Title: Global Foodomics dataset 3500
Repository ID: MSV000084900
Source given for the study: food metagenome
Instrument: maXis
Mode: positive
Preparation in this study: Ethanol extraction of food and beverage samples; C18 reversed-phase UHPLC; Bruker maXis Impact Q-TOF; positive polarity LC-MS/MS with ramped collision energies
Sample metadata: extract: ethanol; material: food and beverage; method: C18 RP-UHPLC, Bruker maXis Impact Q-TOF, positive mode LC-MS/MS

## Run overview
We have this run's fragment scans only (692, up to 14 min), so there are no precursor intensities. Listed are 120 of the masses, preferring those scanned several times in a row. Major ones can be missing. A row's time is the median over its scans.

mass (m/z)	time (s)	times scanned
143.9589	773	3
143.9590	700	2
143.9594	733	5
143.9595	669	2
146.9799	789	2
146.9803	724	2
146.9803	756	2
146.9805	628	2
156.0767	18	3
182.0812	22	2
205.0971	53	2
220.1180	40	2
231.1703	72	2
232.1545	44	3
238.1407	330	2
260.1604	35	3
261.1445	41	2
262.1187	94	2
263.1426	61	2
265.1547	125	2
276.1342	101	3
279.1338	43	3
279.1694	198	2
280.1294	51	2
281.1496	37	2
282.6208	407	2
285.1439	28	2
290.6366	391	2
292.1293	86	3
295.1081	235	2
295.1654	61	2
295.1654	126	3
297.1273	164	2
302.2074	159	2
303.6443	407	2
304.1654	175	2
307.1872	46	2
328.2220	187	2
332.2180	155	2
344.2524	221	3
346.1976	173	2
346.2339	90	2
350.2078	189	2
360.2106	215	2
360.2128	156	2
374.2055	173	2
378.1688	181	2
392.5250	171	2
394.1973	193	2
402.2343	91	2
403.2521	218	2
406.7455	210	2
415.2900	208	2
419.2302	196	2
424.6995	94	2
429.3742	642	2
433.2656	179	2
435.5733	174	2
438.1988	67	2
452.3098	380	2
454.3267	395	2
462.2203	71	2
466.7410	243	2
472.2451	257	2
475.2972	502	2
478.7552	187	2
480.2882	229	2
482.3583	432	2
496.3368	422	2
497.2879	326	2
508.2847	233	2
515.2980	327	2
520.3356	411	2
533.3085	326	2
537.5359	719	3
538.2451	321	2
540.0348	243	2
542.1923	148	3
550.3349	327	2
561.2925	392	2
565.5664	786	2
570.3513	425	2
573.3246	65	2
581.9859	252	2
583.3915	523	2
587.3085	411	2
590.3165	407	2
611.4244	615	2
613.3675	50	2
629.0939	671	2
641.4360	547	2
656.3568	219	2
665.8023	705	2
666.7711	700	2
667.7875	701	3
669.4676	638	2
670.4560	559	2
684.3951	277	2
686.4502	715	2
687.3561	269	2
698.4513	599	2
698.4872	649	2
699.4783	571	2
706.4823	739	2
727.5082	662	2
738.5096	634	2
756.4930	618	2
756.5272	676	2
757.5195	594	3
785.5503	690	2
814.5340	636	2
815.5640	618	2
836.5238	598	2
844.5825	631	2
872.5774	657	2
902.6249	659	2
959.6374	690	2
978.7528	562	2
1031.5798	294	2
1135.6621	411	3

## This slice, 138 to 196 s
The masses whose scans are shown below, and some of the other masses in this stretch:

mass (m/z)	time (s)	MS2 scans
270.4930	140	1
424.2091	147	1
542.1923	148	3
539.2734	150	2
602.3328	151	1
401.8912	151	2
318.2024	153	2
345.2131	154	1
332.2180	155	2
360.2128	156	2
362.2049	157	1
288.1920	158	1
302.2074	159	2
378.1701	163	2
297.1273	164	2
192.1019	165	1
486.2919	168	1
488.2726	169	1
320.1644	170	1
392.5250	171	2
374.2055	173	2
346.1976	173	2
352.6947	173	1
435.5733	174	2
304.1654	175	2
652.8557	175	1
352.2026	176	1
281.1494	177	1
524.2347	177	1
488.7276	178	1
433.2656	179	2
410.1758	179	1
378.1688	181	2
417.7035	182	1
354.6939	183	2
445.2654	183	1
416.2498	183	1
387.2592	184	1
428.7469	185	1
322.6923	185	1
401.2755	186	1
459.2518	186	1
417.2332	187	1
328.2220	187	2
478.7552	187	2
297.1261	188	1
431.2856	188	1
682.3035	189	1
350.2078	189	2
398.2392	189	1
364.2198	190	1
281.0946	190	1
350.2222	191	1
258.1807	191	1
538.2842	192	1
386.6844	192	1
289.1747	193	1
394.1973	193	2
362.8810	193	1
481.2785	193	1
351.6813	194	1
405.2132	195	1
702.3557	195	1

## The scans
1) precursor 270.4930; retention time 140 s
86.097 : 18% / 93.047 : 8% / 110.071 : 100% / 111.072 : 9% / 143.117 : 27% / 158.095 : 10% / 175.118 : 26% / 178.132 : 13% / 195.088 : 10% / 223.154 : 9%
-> Unknown.

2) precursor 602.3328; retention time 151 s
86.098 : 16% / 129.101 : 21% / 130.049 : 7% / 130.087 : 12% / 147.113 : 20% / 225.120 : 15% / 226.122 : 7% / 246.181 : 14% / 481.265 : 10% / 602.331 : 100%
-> No confident match or formula.

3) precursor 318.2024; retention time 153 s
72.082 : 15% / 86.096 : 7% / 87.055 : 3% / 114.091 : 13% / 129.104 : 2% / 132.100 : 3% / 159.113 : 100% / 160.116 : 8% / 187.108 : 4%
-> Ion C14H28N3O5+, likely [M+H]+ of C14H27N3O5; structure open. Class: Carboxylic acids and derivatives.
Chance of each structure for C14H27N3O5 [M+H]+:
Ser-Val-Leu, CC(C)CC(NC(=O)C(NC(=O)C(N)CO)C(C)C)C(=O)O (0.14)
Ser-Val-Ile, CCC(C)C(NC(=O)C(NC(=O)C(N)CO)C(C)C)C(=O)O (0.07)
none of these (0.79)
Peak formulas, by exact mass:
m/z 72.082 C4H10N+
m/z 86.096 C5H12N+
m/z 114.091 C6H12NO+
m/z 159.113 C7H15N2O2+ (C7H13NO3 lost)

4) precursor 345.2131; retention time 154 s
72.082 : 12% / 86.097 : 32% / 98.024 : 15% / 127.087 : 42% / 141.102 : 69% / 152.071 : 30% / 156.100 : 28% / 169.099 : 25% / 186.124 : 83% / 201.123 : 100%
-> Ion C15H29N4O5+, likely [M+H]+ of C15H28N4O5; structure open.
Chance of each structure for C15H28N4O5 [M+H]+:
Asn-Val-Leu, CC(C)CC(NC(=O)C(NC(=O)C(N)CC(N)=O)C(C)C)C(=O)O (0.19)
Asn-Val-Ile, CCC(C)C(NC(=O)C(NC(=O)C(N)CC(N)=O)C(C)C)C(=O)O (0.05)
none of these (0.76)
Peak formulas, by exact mass:
m/z 86.097 C5H12N+
m/z 98.024 C4H4NO2+
m/z 127.087 C6H11N2O+
m/z 141.102 C7H13N2O+
m/z 152.071 C8H10NO2+ (C7H19N3O3 lost)
m/z 169.099 C13H13+
m/z 186.124 C8H16N3O2+ (C7H13NO3 lost)
m/z 201.123 C9H17N2O3+ (C6H12N2O2 lost)

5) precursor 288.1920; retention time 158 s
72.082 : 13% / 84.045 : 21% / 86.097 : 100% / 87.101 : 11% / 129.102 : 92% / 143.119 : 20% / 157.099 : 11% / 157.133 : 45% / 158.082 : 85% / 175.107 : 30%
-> Ion C13H26N3O4+, likely [M+H]+ of C13H25N3O4; structure open. Class: Carboxylic acids and derivatives.
Peak formulas, by exact mass:
m/z 72.082 C4H10N+
m/z 84.045 C4H6NO+
m/z 86.097 C5H12N+
m/z 143.119 C7H15N2O+ (C6H11NO3 lost)
m/z 157.133 C8H17N2O+ (C5H9NO3 lost)
m/z 158.082 C7H12NO3+ (C6H14N2O lost)
m/z 175.107 C7H15N2O3+ (C6H11NO lost)

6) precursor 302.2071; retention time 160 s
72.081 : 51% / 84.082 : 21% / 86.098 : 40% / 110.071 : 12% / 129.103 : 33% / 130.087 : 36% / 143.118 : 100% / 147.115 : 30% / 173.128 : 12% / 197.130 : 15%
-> Ion C14H28N3O4+, likely [M+H]+ of C14H27N3O4; structure open.
Chance of each structure for C14H27N3O4 [M+H]+:
Ala-Val-Leu, CC(C)CC(NC(=O)C(NC(=O)C(C)N)C(C)C)C(=O)O (0.19)
Ala-Val-Ile, CCC(C)C(NC(=O)C(NC(=O)C(C)N)C(C)C)C(=O)O (0.11)
none of these (0.70)
Peak formulas, by exact mass:
m/z 72.081 C4H10N+
m/z 84.082 C5H10N+
m/z 86.098 C5H12N+
m/z 110.071 C5H8N3+ (C9H20O4 lost)
m/z 130.087 C6H12NO2+ (C8H16N2O2 lost)
m/z 143.118 C7H15N2O+ (C7H13NO3 lost)
m/z 147.115 C11H15+
m/z 173.128 C8H17N2O2+ (C6H11NO2 lost)

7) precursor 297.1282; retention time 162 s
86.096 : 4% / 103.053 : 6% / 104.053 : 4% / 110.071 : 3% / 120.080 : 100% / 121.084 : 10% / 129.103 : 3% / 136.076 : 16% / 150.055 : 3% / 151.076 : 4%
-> Level 3: C14H20N2O3S | [M+H]+ | H-Phe-Met-OH or isomer | CSCCC(NC(=O)C(N)Cc1ccccc1)C(=O)O. Class: Carboxylic acids and derivatives.
Peak formulas, by exact mass:
m/z 86.096 C5H12N+
m/z 103.053 C8H7+ (C6H14N2O3S lost)
m/z 104.053 C4H10NS+ (C10H11NO3 lost)
m/z 136.076 C8H10NO+ (C6H11NO2S lost)
m/z 150.055 C8H8NO2+ (C6H13NOS lost)

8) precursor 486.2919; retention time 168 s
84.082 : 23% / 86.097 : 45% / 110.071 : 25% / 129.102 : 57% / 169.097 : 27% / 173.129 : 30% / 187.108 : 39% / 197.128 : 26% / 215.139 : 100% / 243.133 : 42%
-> Small ions: 86.097 C5H12N+, 84.082 C5H10N+.

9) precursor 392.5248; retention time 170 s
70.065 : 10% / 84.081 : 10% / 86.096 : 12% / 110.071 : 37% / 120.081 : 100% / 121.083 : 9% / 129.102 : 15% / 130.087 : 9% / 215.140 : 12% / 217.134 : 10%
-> Small ions: 86.096 C5H12N+, 84.081 C5H10N+, 70.065 C4H8N+.

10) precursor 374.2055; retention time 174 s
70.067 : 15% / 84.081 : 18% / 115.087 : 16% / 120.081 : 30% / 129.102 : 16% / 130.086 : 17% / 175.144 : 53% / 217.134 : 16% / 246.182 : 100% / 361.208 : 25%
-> Ranked ion formulas (unconfirmed): C20H28N3O4+, score 0.19. Small ions: 115.087 C5H11N2O+, 84.081 C5H10N+, 70.067 C4H8N+.

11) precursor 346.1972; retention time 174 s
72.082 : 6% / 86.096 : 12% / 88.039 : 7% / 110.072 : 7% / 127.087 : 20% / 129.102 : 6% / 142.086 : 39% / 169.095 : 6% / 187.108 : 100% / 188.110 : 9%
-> [M+H]+ of C15H27N3O6; a weak lead is Asp-Val-Leu, CC(C)CC(NC(=O)C(NC(=O)C(N)CC(=O)O)C(C)C)C(=O)O or something close to it. Class: Polypeptides.
Chance of each structure for C15H27N3O6 [M+H]+:
Asp-Val-Leu, CC(C)CC(NC(=O)C(NC(=O)C(N)CC(=O)O)C(C)C)C(=O)O (0.17)
Asp-Val-Ile, CCC(C)C(NC(=O)C(NC(=O)C(N)CC(=O)O)C(C)C)C(=O)O (0.08)
none of these (0.75)
Peak formulas, by exact mass:
m/z 72.082 C4H10N+
m/z 86.096 C5H12N+
m/z 88.039 C3H6NO2+
m/z 127.087 C6H11N2O+
m/z 142.086 C7H12NO2+
m/z 169.095 C8H13N2O2+ (C7H15NO4 lost)
m/z 187.108 C8H15N2O3+ (C7H13NO3 lost)

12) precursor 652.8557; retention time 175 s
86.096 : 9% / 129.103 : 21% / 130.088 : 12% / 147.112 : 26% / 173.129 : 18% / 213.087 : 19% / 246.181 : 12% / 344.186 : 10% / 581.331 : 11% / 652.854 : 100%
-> Small ions: 130.088 C6H12NO2+, 86.096 C5H12N+.

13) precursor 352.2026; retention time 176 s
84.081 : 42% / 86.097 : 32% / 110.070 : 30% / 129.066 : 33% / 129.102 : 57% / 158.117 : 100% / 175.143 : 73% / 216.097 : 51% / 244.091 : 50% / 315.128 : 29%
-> Small ions: 86.097 C5H12N+, 84.081 C5H10N+.

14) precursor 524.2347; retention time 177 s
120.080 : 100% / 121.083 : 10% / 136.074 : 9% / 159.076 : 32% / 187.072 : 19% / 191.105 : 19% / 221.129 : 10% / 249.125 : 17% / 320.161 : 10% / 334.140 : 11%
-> Ion formula probably C22H38NO13+. A better scan would help confirm this.
Peak formulas, by exact mass:
m/z 191.105 C12H15O2+
m/z 249.125 C18H17O+

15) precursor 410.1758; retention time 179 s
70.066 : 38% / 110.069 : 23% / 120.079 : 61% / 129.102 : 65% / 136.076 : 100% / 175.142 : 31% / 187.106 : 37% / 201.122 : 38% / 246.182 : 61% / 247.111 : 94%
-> Small ions: 70.066 C4H8N+.

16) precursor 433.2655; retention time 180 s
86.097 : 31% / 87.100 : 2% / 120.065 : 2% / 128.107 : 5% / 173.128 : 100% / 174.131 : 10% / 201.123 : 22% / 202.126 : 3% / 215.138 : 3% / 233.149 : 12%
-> Ion C19H37N4O7+, likely [M+H]+ of C19H36N4O7; structure open.
Chance of each structure for C19H36N4O7 [M+H]+:
CC(C)CC(NC(=O)C(NC(=O)C(N)C(C)O)C(C)C)C(=O)NC(C(=O)O)C(C)O (in silico) (0.08)
CCC(C)C(NC(=O)C(NC(=O)C(N)C(C)O)C(C)C)C(=O)NC(C(=O)O)C(C)O (in silico) (0.03)
none of these (0.89)
Peak formulas, by exact mass:
m/z 86.097 C5H12N+
m/z 128.107 C7H14NO+
m/z 173.128 C8H17N2O2+
m/z 201.123 C9H17N2O3+
m/z 233.149 C10H21N2O4+

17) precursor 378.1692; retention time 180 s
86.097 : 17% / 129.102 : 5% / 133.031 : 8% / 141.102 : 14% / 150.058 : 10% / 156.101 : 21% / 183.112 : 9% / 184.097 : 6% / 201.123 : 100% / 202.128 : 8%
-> Ion C15H28N3O6S+, likely [M+H]+ of C15H27N3O6S; structure open. Class: Polypeptides.
Chance of each structure for C15H27N3O6S [M+H]+:
Asp-Leu-Met, CSCCC(NC(=O)C(CC(C)C)NC(=O)C(N)CC(=O)O)C(=O)O (0.06)
Asp-Ile-Met, CCC(C)C(NC(=O)C(N)CC(=O)O)C(=O)NC(CCSC)C(=O)O (0.06)
none of these (0.88)
Peak formulas, by exact mass:
m/z 86.097 C5H12N+
m/z 133.031 C5H9O2S+
m/z 141.102 C7H13N2O+
m/z 150.058 C5H12NO2S+
m/z 156.101 C8H14NO2+
m/z 183.112 C9H15N2O2+ (C6H13NO4S lost)
m/z 184.097 C9H14NO3+ (C6H14N2O3S lost)
m/z 201.123 C9H17N2O3+ (C6H11NO3S lost)

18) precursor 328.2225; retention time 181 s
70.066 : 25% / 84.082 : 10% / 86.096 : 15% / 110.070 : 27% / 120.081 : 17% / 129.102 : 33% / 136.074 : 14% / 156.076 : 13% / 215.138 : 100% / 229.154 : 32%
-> [M+H]+ of C16H29N3O4; a weak lead is CCC(C)C(NC(=O)C1CCCN1C(=O)C(N)C(C)C)C(=O)O or something close to it.
Chance of each structure for C16H29N3O4 [M+H]+:
CCC(C)C(NC(=O)C1CCCN1C(=O)C(N)C(C)C)C(=O)O (0.32)
Diprotin B, CC(C)CC(NC(=O)C1CCCN1C(=O)C(N)C(C)C)C(=O)O (0.21)
Ile-Pro-Val, CCC(C)C(N)C(=O)N1CCCC1C(=O)NC(C(=O)O)C(C)C (0.04)
none of these (0.43)
Peak formulas, by exact mass:
m/z 70.066 C4H8N+
m/z 84.082 C5H10N+
m/z 86.096 C5H12N+
m/z 110.070 C5H8N3+
m/z 136.074 C8H10NO+ (C8H20N2O3 lost)
m/z 156.076 C6H10N3O2+ (C10H20O2 lost)
m/z 215.138 C10H19N2O3+ (C6H11NO lost)
m/z 229.154 C11H21N2O3+ (C5H9NO lost)

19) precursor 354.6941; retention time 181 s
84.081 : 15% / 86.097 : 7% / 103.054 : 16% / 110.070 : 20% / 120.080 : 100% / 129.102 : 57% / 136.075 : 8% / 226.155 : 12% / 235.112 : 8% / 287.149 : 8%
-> Small ions: 86.097 C5H12N+, 84.081 C5H10N+.

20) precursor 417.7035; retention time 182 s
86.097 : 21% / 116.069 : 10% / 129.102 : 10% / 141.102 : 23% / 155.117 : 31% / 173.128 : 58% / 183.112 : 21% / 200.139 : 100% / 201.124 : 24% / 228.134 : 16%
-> Small ions: 116.069 C5H10NO2+, 86.097 C5H12N+.

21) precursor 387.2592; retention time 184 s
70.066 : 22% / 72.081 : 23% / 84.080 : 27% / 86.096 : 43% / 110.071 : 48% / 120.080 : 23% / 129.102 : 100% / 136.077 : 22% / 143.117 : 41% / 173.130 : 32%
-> Ranked ion formulas (unconfirmed): C18H35N4O5+, score 0.10. Small ions: 86.096 C5H12N+, 84.080 C5H10N+, 72.081 C4H10N+, 70.066 C4H8N+.

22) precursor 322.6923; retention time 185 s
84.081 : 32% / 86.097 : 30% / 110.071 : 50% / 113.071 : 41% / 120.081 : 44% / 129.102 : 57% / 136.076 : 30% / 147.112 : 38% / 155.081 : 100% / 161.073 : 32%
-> Small ions: 86.097 C5H12N+, 84.081 C5H10N+.

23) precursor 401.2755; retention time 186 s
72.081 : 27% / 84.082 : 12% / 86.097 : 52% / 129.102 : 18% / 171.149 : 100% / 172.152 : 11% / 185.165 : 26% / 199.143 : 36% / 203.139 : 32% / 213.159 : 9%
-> Ion C19H37N4O5+, likely [M+H]+ of C19H36N4O5; structure open.
Chance of each structure for C19H36N4O5 [M+H]+:
CCC(C)C(NC(=O)C(NC(=O)C(N)C(C)C)C(C)C)C(=O)NC(C)C(=O)O (0.13)
CCC(C)C(NC(=O)C(C)NC(=O)C(NC(=O)C(N)C(C)C)C(C)C)C(=O)O (in silico) (0.06)
CC(C)CC(NC(=O)C(C)NC(=O)C(NC(=O)C(N)C(C)C)C(C)C)C(=O)O (in silico) (0.05)
none of these (0.76)
Peak formulas, by exact mass:
m/z 72.081 C4H10N+
m/z 84.082 C5H10N+
m/z 86.097 C5H12N+
m/z 171.149 C9H19N2O+
m/z 185.165 C10H21N2O+
m/z 199.143 C10H19N2O2+
m/z 203.139 C9H19N2O3+ (C10H18N2O2 lost)
m/z 213.159 C11H21N2O2+ (C8H16N2O3 lost)

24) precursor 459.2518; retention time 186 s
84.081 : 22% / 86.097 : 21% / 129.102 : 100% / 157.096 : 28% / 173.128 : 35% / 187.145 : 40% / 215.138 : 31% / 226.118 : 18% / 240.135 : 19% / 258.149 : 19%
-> Ion C19H35N6O7+, likely [M+H]+ of C19H34N6O7; structure open. A better scan would help confirm this.
Peak formulas, by exact mass:
m/z 84.081 C5H10N+
m/z 86.097 C5H12N+
m/z 157.096 C7H13N2O2+
m/z 173.128 C8H17N2O2+
m/z 187.145 C9H19N2O2+
m/z 215.138 C10H19N2O3+
m/z 226.118 C10H16N3O3+
m/z 240.135 C11H18N3O3+
m/z 258.149 C16H20NO2+

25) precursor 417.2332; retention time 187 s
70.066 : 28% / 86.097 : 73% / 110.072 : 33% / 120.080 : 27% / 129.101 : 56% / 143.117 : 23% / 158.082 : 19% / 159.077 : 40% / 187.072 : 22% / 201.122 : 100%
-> Ion C18H33N4O7+, likely [M+H]+ of C18H32N4O7; structure open. Class: Polypeptides. A better scan would help confirm this.
Peak formulas, by exact mass:
m/z 70.066 C4H8N+
m/z 86.097 C5H12N+
m/z 143.117 C7H15N2O+
m/z 158.082 C7H12NO3+
m/z 159.077 C6H11N2O3+
m/z 187.072 C7H11N2O4+
m/z 201.122 C9H17N2O3+

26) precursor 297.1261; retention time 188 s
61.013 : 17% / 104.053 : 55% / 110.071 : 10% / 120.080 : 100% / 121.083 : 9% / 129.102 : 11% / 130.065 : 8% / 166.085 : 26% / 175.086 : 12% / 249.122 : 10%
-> Likely H-Met-Phe-OH, CSCCC(N)C(=O)NC(Cc1ccccc1)C(=O)O or a close isomer (C14H20N2O3S, [M+H]+). Class: Carboxylic acids and derivatives.
Chance of each structure for C14H20N2O3S [M+H]+:
H-Met-Phe-OH, CSCCC(N)C(=O)NC(Cc1ccccc1)C(=O)O (0.31)
none of these (0.69)
Peak formulas, by exact mass:
m/z 104.053 C4H10NS+ (C10H11NO3 lost)
m/z 130.065 C9H8N+ (C5H13NO3S lost)
m/z 166.085 C9H12NO2+ (C5H9NOS lost)
m/z 175.086 C10H11N2O+ (C4H10O2S lost)
m/z 249.122 C13H17N2O3+ (CH4S lost)

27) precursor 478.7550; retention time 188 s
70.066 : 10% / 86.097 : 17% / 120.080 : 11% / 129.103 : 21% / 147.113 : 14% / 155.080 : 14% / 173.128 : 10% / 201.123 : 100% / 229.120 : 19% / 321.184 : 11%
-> Small ions: 86.097 C5H12N+, 70.066 C4H8N+.

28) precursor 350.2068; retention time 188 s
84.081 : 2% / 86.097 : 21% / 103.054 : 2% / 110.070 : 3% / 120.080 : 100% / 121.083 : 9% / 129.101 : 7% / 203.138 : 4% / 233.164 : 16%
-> Ion C18H28N3O4+, likely [M+H]+ of C18H27N3O4; structure open.
Chance of each structure for C18H27N3O4 [M+H]+:
Phe-Leu-Ala, CC(C)CC(NC(=O)C(N)Cc1ccccc1)C(=O)NC(C)C(=O)O (0.14)
Phe-Ala-Ile, CCC(C)C(NC(=O)C(C)NC(=O)C(N)Cc1ccccc1)C(=O)O (0.07)
Phe-Ile-Ala, CCC(C)C(NC(=O)C(N)Cc1ccccc1)C(=O)NC(C)C(=O)O (0.06)
none of these (0.73)
Peak formulas, by exact mass:
m/z 86.097 C5H12N+
m/z 203.138 C9H19N2O3+ (C9H9NO lost)
m/z 233.164 C14H21N2O+ (C4H7NO3 lost)

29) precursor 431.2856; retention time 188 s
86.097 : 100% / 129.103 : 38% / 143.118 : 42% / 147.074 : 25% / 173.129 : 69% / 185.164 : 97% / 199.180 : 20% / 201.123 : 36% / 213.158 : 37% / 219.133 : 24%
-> Ion C20H39N4O6+, likely [M+H]+ of C20H38N4O6; structure open. Class: Polypeptides. A better scan would help confirm this.
Peak formulas, by exact mass:
m/z 86.097 C5H12N+
m/z 143.118 C7H15N2O+
m/z 147.074 C5H11N2O3+
m/z 173.129 C8H17N2O2+
m/z 185.164 C10H21N2O+
m/z 199.180 C11H23N2O+
m/z 201.123 C9H17N2O3+
m/z 213.158 C11H21N2O2+
m/z 219.133 C9H19N2O4+

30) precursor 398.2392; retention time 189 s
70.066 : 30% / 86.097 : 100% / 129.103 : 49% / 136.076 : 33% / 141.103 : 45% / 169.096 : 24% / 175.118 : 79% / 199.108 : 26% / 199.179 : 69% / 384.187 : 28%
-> Small ions: 86.097 C5H12N+, 70.066 C4H8N+.

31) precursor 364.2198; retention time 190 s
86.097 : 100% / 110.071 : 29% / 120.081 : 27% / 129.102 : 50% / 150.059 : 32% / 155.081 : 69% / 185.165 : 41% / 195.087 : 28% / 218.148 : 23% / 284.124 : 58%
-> Ion formula probably C19H30N3O4+.
Peak formulas, by exact mass:
m/z 86.097 C5H12N+
m/z 110.071 C5H8N3+
m/z 155.081 C7H11N2O2+
m/z 185.165 C10H21N2O+ (C9H9NO3 lost)
m/z 218.148 C9H20N3O3+ (C10H10O lost)

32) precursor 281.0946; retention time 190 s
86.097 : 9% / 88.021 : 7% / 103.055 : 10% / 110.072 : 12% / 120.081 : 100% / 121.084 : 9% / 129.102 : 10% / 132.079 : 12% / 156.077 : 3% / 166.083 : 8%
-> [M+H]+ of C13H16N2O3S; a weak lead is 3-phenyl-2-(1,3-thiazolidine-4-carbonylamino)propanoic acid, O=C(O)C(Cc1ccccc1)NC(=O)C1CSCN1 or something close to it. Class: Carboxylic acids and derivatives.
Peak formulas, by exact mass:
m/z 86.097 C5H12N+ (C8H5NO3S lost)
m/z 88.021 C3H6NS+ (C10H11NO3 lost)
m/z 103.055 C8H7+ (C5H10N2O3S lost)
m/z 132.079 C9H10N+ (C4H7NO3S lost)

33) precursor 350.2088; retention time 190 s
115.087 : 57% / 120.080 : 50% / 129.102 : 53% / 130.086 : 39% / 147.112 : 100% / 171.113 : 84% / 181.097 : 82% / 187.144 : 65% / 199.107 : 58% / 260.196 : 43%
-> Ion C18H28N3O4+, likely [M+H]+ of C18H27N3O4; structure open. A better scan would help confirm this.
Chance of each structure for C18H27N3O4 [M+H]+:
Phe-Leu-Ala, CC(C)CC(NC(=O)C(N)Cc1ccccc1)C(=O)NC(C)C(=O)O (0.12)
Phe-Ala-Ile, CCC(C)C(NC(=O)C(C)NC(=O)C(N)Cc1ccccc1)C(=O)O (0.07)
Phe-Ile-Ala, CCC(C)C(NC(=O)C(N)Cc1ccccc1)C(=O)NC(C)C(=O)O (0.06)
none of these (0.75)
Peak formulas, by exact mass:
m/z 115.087 C5H11N2O+
m/z 130.086 C6H12NO2+
m/z 147.112 C6H15N2O2+
m/z 171.113 C8H15N2O2+ (C10H13NO2 lost)
m/z 181.097 C9H13N2O2+ (C9H15NO2 lost)
m/z 187.144 C9H19N2O2+ (C9H9NO2 lost)
m/z 199.107 C9H15N2O3+ (C9H13NO lost)

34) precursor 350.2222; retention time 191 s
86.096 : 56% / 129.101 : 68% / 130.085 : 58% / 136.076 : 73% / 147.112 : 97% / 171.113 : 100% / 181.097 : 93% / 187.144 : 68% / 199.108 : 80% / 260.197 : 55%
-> Small ions: 86.096 C5H12N+.

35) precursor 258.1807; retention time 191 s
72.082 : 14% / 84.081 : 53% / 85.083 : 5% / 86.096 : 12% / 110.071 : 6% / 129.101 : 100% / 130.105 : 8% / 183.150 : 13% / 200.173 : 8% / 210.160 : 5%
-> Composition C12H24N3O3+; not identified further. May be an in-source fragment.
Peak formulas, by exact mass:
m/z 72.082 C4H10N+ (C8H14N2O3 lost)
m/z 84.081 C5H10N+ (C7H14N2O3 lost)
m/z 86.096 C5H12N+ (C7H12N2O3 lost)
m/z 110.071 C5H8N3+ (C7H16O3 lost)
m/z 183.150 C10H19N2O+ (C2H5NO2 lost)
m/z 200.173 C10H22N3O+ (C2H2O2 lost)
m/z 210.160 C11H20N3O+ (CH4O2 lost)

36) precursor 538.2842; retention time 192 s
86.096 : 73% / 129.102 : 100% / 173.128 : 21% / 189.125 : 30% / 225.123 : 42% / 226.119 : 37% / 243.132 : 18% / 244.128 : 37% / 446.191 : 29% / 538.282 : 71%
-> Ion formula probably C23H41N5NaO8+. This ion alone may not settle the call.
Peak formulas, by exact mass:
m/z 86.096 C5H12N+
m/z 538.282 precursor

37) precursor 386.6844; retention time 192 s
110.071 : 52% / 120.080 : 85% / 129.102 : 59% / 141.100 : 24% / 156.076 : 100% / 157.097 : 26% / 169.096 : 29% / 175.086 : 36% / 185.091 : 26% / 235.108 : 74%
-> Not annotated.

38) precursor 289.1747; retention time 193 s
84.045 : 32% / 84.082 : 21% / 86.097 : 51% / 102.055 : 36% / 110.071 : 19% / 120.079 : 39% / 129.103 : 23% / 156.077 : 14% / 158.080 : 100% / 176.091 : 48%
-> Ion C13H25N2O5+, likely [M+H]+ of C13H24N2O5; structure open. Class: Carboxylic acids and derivatives.
Chance of each structure for C13H24N2O5 [M+H]+:
CCOC(=O)C(CCC(=O)O)NC(=O)C(N)C(C)CC (in silico) (0.13)
none of these (0.87)
Peak formulas, by exact mass:
m/z 84.045 C4H6NO+
m/z 84.082 C5H10N+
m/z 86.097 C5H12N+
m/z 102.055 C4H8NO2+ (C9H17NO3 lost)
m/z 158.080 C7H12NO3+ (C6H13NO2 lost)
m/z 176.091 C7H14NO4+ (C6H11NO lost)

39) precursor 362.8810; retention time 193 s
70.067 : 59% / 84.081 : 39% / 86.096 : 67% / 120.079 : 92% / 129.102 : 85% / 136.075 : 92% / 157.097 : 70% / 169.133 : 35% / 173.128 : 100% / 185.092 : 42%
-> Small ions: 86.096 C5H12N+, 84.081 C5H10N+, 70.067 C4H8N+.

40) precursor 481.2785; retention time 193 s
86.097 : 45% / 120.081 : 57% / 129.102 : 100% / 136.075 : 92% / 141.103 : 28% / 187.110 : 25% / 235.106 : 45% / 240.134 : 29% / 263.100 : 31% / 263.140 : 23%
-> Small ions: 86.097 C5H12N+.

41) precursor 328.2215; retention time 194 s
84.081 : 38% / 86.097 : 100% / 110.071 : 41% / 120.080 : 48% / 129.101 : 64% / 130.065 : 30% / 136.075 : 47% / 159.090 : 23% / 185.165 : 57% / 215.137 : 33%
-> Ion C16H30N3O4+, likely [M+H]+ of C16H29N3O4; structure open.
Peak formulas, by exact mass:
m/z 84.081 C5H10N+
m/z 86.097 C5H12N+
m/z 110.071 C5H8N3+
m/z 130.065 C9H8N+
m/z 136.075 C8H10NO+ (C8H20N2O3 lost)
m/z 159.090 C10H11N2+
m/z 185.165 C10H21N2O+ (C6H9NO3 lost)
m/z 215.137 C10H19N2O3+ (C6H11NO lost)

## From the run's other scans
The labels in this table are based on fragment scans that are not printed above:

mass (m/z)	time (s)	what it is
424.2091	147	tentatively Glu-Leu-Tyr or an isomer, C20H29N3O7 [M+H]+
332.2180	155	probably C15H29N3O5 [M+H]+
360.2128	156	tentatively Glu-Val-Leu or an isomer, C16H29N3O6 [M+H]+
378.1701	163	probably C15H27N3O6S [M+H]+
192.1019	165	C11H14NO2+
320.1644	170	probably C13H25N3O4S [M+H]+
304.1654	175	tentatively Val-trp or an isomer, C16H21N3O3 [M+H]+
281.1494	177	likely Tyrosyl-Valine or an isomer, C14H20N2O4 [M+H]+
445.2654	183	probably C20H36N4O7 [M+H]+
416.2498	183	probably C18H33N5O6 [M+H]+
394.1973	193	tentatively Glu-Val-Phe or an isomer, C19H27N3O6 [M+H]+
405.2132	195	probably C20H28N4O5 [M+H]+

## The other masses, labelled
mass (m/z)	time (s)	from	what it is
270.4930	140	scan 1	unlabelled
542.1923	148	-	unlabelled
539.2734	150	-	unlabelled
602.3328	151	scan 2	unlabelled
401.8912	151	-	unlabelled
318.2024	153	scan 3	probably C14H27N3O5 [M+H]+
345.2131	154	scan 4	probably C15H28N4O5 [M+H]+
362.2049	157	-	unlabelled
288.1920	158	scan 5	probably C13H25N3O4 [M+H]+
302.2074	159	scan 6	probably C14H27N3O4 [M+H]+
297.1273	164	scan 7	tentatively H-Phe-Met-OH or an isomer, C14H20N2O3S [M+H]+
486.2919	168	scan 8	unlabelled
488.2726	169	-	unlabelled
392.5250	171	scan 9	unlabelled
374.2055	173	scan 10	unlabelled
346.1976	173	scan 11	tentatively Asp-Val-Leu or an isomer, C15H27N3O6 [M+H]+
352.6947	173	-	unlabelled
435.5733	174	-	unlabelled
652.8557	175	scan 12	unlabelled
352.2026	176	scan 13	unlabelled
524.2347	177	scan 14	tentatively C22H38NO13+
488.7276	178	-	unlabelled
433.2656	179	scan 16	probably C19H36N4O7 [M+H]+
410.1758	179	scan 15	unlabelled
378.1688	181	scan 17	probably C15H27N3O6S [M+H]+
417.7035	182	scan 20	unlabelled
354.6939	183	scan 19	unlabelled
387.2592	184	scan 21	unlabelled
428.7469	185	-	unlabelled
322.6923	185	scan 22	unlabelled
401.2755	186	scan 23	probably C19H36N4O5 [M+H]+
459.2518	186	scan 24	probably C19H34N6O7 [M+H]+
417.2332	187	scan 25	probably C18H32N4O7 [M+H]+
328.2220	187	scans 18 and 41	tentatively CCC(C)C(NC(=O)C1CCCN1C(=O)C(N)C(C)C)C(=O)O or an isomer, C16H29N3O4 [M+H]+
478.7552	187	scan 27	unlabelled
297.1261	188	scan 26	likely H-Met-Phe-OH or an isomer, C14H20N2O3S [M+H]+
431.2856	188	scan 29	probably C20H38N4O6 [M+H]+
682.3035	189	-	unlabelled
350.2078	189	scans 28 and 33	probably C18H27N3O4 [M+H]+
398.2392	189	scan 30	unlabelled
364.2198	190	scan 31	tentatively C19H30N3O4+
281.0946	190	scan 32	tentatively 3-phenyl-2-(1,3-thiazolidine-4-carbonylamino)propanoic acid or an isomer, C13H16N2O3S [M+H]+
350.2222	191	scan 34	unlabelled
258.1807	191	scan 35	probably C12H24N3O3+
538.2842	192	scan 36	tentatively C23H41N5NaO8+
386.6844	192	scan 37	unlabelled
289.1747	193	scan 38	probably C13H24N2O5 [M+H]+
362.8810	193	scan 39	unlabelled
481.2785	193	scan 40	unlabelled
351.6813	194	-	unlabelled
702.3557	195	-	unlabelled